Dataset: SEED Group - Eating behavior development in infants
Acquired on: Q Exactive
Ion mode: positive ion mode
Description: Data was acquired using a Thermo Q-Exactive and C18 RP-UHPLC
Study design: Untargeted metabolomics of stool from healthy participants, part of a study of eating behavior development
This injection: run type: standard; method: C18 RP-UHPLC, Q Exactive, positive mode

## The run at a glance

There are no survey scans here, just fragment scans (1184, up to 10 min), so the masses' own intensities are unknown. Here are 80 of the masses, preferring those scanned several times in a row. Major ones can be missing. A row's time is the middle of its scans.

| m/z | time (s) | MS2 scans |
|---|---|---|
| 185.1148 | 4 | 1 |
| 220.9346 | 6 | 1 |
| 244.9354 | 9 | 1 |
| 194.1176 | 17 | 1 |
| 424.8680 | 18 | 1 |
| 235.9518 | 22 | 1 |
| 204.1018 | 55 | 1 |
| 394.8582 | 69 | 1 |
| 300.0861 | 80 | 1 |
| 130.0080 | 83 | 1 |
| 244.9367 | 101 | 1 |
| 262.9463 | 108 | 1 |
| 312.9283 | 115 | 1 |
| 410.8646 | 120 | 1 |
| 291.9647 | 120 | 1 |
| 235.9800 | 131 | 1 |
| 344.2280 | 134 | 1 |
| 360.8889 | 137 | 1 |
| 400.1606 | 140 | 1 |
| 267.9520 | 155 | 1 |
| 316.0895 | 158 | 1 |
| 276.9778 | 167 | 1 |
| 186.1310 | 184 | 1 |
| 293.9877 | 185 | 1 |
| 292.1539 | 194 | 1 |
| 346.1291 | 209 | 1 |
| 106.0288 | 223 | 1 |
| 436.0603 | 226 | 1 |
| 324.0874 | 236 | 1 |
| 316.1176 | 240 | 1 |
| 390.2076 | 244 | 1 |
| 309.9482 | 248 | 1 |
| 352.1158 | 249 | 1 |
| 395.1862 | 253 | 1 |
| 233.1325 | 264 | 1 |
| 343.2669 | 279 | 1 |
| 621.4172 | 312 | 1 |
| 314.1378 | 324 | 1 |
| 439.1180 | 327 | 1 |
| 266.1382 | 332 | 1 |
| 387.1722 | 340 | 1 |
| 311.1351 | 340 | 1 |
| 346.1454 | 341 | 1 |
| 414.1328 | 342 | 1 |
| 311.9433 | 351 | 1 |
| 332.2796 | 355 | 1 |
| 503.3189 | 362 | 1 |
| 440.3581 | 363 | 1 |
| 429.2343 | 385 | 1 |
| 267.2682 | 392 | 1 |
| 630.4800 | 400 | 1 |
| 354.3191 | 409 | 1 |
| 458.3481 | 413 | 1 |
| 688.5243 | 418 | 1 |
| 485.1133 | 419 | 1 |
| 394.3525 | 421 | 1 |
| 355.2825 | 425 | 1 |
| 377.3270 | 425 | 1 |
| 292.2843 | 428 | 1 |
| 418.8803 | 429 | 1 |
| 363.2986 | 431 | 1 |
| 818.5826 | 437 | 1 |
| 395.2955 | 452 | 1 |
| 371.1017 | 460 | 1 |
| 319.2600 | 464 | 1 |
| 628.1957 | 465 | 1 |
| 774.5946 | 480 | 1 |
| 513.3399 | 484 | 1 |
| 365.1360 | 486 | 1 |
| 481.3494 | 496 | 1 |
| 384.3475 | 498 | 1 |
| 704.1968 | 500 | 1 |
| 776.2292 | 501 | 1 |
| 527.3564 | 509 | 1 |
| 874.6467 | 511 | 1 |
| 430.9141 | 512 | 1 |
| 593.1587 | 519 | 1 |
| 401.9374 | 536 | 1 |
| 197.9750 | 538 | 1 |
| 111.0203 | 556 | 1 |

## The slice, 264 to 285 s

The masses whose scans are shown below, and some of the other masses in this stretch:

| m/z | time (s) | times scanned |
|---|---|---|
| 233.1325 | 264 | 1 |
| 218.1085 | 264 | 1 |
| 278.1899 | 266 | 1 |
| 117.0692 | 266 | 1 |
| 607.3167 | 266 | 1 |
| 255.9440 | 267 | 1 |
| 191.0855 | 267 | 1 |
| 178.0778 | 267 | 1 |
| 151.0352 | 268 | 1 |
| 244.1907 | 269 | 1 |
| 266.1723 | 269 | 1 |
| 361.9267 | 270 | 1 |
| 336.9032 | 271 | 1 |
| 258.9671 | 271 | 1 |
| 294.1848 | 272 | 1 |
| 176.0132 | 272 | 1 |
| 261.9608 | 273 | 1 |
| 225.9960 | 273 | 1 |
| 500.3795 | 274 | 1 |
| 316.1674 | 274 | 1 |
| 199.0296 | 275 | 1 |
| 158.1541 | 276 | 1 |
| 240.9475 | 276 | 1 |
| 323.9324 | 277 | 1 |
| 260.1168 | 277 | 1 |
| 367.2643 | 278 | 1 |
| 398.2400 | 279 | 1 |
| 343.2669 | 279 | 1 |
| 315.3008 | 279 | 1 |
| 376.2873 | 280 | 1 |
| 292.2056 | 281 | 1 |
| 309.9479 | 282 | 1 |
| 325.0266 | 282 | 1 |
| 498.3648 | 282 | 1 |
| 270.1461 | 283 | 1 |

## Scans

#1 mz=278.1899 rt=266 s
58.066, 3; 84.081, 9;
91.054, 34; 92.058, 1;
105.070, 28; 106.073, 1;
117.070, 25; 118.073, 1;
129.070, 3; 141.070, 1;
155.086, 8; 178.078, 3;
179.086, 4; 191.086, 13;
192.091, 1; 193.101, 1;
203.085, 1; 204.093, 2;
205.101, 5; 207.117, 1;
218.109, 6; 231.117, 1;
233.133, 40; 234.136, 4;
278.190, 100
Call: Amitriptyline, C20H23N, [M+H]+, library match (level 2). SMILES CN(C)CCC=C1c2ccccc2CCc2ccccc21.
Annotated peaks: 278.190 = precursor; 233.133 = C18H17+; 207.117 = C16H15+; 205.101 = C16H13+; 193.101 = C15H13+; 191.086 = C15H11+; 179.086 = C14H11+; 155.086 = C12H11+; 141.070 = C11H9+; 129.070 = C10H9+; 117.070 = C9H9+; 105.070 = C8H9+; 91.054 = C7H7+ benzyl/tropylium; 84.081 = C5H10N+; 58.066 = C3H8N+ dimethyliminium

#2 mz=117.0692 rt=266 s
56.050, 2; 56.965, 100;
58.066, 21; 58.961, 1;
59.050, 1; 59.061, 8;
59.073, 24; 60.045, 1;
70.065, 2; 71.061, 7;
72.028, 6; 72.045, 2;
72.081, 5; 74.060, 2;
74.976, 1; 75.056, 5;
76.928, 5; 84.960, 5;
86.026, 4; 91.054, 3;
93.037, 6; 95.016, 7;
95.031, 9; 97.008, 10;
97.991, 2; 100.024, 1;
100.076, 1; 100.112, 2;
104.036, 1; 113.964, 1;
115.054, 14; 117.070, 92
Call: Ion formula C9H9+; adduct and structure open. Some main peaks are unassigned, so the spectrum may be mixed.

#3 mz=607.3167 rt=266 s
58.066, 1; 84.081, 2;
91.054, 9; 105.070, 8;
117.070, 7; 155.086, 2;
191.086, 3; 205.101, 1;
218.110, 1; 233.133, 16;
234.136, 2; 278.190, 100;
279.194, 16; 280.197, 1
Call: Best ion formula, uncertain: C33H43N4O7+. Likely class: Tetrapyrroles and derivatives. This scan alone may not settle the call.
Annotated peaks: 278.190 = C20H24N+; 233.133 = C18H17+; 117.070 = C9H9+; 105.070 = C8H9+; 91.054 = C7H7+

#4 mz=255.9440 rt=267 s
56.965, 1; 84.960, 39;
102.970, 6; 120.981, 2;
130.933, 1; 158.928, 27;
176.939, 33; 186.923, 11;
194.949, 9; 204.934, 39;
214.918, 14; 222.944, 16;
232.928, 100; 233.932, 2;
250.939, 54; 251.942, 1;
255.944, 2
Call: Likely inorganic or metal-containing ion.

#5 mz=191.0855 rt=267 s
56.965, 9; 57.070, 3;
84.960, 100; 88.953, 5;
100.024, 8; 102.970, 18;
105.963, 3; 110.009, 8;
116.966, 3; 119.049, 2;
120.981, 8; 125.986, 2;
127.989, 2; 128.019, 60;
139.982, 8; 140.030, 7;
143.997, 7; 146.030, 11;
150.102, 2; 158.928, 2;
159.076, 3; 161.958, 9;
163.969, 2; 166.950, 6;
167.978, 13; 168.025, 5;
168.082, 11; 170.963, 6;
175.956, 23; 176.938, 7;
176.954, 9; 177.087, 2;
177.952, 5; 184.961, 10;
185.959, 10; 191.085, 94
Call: Best ion formula, uncertain: C15H11+. Possibly formed in the source. Some main peaks are unassigned, so the spectrum may be mixed.

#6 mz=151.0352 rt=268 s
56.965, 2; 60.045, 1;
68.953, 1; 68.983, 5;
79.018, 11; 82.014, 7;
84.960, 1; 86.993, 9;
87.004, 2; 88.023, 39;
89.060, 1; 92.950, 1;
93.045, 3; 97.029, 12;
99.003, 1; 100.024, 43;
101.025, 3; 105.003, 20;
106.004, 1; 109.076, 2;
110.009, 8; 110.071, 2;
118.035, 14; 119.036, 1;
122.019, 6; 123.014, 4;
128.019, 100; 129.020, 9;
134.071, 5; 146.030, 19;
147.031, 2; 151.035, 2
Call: Reads as magnesium adduct ion (MgC5H7N2O2+).

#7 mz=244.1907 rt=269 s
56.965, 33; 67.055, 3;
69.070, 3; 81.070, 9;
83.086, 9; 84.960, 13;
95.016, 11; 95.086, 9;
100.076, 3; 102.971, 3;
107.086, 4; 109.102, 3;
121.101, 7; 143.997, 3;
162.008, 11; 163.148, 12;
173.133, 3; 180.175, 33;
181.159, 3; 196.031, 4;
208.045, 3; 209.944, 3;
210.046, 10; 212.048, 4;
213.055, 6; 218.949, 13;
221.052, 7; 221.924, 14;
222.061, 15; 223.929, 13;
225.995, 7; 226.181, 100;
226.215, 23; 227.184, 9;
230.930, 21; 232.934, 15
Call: Tentatively N-Undecanoylglycine, CCCCCCCCCCC(=O)NCC(=O)O or a related isomer (C13H25NO3, [M+H]+). Some main peaks are unassigned, so the spectrum may be mixed.

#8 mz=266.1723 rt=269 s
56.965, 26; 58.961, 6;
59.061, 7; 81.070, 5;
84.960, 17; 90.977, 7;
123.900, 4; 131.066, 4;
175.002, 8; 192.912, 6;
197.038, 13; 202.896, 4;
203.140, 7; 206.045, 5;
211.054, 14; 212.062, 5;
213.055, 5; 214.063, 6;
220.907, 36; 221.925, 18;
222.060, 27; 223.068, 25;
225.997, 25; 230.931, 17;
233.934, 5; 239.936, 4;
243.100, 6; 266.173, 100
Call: Appears at about the same time as scan 7, and the two masses fit one molecule, C13H25NO3, as [M+H]+ there and [M+Na]+ here. The ion is then C13H25NNaO3+.

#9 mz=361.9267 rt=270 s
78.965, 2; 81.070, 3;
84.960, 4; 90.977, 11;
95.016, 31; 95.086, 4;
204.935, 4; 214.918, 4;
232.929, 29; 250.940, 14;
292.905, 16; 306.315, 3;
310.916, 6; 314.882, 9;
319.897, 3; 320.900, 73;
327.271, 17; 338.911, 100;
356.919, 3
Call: Likely inorganic or metal-containing ion.

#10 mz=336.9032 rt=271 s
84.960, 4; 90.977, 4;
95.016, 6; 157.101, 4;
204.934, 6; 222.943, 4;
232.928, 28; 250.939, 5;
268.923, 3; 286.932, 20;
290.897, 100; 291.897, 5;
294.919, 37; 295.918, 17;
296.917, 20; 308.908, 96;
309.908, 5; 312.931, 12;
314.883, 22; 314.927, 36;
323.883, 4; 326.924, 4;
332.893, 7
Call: Likely inorganic or metal-containing ion.

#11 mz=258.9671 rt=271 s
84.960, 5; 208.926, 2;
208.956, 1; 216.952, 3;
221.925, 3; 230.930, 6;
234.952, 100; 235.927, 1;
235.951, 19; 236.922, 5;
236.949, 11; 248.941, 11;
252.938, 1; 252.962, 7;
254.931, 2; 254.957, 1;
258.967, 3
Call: Likely inorganic or metal-containing ion.

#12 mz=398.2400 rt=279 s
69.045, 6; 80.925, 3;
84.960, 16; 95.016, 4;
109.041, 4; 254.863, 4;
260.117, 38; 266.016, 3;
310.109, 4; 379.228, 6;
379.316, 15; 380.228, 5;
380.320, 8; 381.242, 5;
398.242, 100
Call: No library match. No formula scored well. Neutral losses: H2O to 380.228. By mass alone: 69.045 C3H5N2+.

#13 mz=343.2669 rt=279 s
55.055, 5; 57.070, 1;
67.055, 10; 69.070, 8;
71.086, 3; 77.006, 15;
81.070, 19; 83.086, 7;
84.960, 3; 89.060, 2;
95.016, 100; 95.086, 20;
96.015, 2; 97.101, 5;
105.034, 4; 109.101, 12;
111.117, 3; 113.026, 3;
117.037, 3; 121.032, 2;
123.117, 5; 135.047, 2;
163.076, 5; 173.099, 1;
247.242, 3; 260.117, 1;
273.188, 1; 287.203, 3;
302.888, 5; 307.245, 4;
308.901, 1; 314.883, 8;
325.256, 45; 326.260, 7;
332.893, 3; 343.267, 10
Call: Best ion formula, uncertain: C20H39O2S+.
Possible structures for C20H38O2S [M+H]+ (probability): CCCCCC=CCC=CCCCCCCCCS(=O)CCO (in silico), p=0.16; other, p=0.84
Annotated peaks: 343.267 = precursor; 325.256 = C20H37OS+; 307.245 = C20H35S+; 123.117 = C9H15+; 109.101 = C8H13+; 97.101 = C7H13+; 95.086 = C7H11+; 95.016 = C2H7O2S+; 83.086 = C6H11+; 81.070 = C6H9+; 77.006 = C2H5OS+; 69.070 = C5H9+; 67.055 = C5H7+; 55.055 = C4H7+

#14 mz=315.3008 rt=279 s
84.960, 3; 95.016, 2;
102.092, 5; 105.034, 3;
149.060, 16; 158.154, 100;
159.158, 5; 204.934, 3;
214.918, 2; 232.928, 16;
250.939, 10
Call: Best ion formula, uncertain: C18H39N2O2+.
Annotated peaks: 158.154 = C9H20NO+; 102.092 = C5H12NO+

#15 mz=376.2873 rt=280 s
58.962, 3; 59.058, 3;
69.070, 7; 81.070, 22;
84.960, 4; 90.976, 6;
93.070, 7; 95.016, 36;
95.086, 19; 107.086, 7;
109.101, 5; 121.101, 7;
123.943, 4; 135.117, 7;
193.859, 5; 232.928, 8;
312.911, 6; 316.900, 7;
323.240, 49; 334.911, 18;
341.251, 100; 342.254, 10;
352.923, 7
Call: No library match. Formula candidates: C20H42NO3S+, score 0.44. Neutral losses: H2O + NH3 to 341.251. By mass alone: 135.117 C10H15+, 121.101 C9H13+, 109.101 C8H13+, 107.086 C8H11+, 95.086 C7H11+, 93.070 C7H9+, 81.070 C6H9+, 69.070 C5H9+.

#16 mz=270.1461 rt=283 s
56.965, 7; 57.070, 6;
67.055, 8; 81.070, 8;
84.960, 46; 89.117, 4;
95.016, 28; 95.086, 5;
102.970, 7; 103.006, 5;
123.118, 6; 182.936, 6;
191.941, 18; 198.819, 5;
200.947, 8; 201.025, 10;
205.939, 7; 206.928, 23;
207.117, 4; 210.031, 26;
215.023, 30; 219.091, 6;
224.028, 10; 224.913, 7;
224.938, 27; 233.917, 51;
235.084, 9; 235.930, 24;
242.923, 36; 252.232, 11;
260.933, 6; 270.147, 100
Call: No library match. No formula scored well. By mass alone: 123.118 C9H15+, 95.086 C7H11+, 81.070 C6H9+, 67.055 C5H7+, 57.070 C4H9+.

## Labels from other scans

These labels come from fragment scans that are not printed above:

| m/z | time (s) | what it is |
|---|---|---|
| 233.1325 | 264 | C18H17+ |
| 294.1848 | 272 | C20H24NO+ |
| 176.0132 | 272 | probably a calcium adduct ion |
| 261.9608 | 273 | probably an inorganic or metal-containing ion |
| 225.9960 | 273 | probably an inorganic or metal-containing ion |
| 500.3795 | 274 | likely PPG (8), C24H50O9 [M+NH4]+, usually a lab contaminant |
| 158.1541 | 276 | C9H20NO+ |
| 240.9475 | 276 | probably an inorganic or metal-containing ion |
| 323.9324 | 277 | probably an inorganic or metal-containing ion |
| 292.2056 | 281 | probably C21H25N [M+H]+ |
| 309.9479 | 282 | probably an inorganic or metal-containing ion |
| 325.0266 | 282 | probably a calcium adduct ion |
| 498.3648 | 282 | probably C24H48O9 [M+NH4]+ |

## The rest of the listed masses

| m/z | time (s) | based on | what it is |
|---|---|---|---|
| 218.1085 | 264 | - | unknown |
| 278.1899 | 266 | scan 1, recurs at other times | putatively Amitriptyline, C20H23N [M+H]+ (perhaps background, or a peak's tail) |
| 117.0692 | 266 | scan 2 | probably C9H9+ (the spectrum may be mixed) |
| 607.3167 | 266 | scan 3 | tentatively C33H43N4O7+ |
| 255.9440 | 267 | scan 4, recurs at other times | probably an inorganic or metal-containing ion (perhaps background, or a peak's tail) |
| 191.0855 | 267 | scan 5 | tentatively C15H11+ (the spectrum may be mixed) |
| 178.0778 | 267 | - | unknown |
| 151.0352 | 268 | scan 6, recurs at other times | probably a magnesium adduct ion (perhaps background, or a peak's tail) |
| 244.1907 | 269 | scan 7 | tentatively N-Undecanoylglycine or an isomer, C13H25NO3 [M+H]+ (the spectrum may be mixed) |
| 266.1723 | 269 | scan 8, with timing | probably [M+Na]+ of the molecule that gives 244.1907 (tentatively N-Undecanoylglycine or an isomer) |
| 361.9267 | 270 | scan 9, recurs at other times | probably an inorganic or metal-containing ion (perhaps background, or a peak's tail) |
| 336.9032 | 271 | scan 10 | probably an inorganic or metal-containing ion |
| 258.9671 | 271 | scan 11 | probably an inorganic or metal-containing ion |
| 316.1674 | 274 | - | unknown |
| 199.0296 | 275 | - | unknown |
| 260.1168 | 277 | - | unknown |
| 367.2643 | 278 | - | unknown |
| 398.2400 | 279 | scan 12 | unknown |
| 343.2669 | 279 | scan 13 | tentatively C20H39O2S+ |
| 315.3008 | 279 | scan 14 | tentatively C18H39N2O2+ |
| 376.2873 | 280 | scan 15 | unknown |
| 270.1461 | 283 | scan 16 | unknown |

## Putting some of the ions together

- At 269 s, 2 masses probably come from one molecule, tentatively N-Undecanoylglycine or an isomer (C13H25NO3): 244.1907 [M+H]+ and 266.1723 [M+Na]+.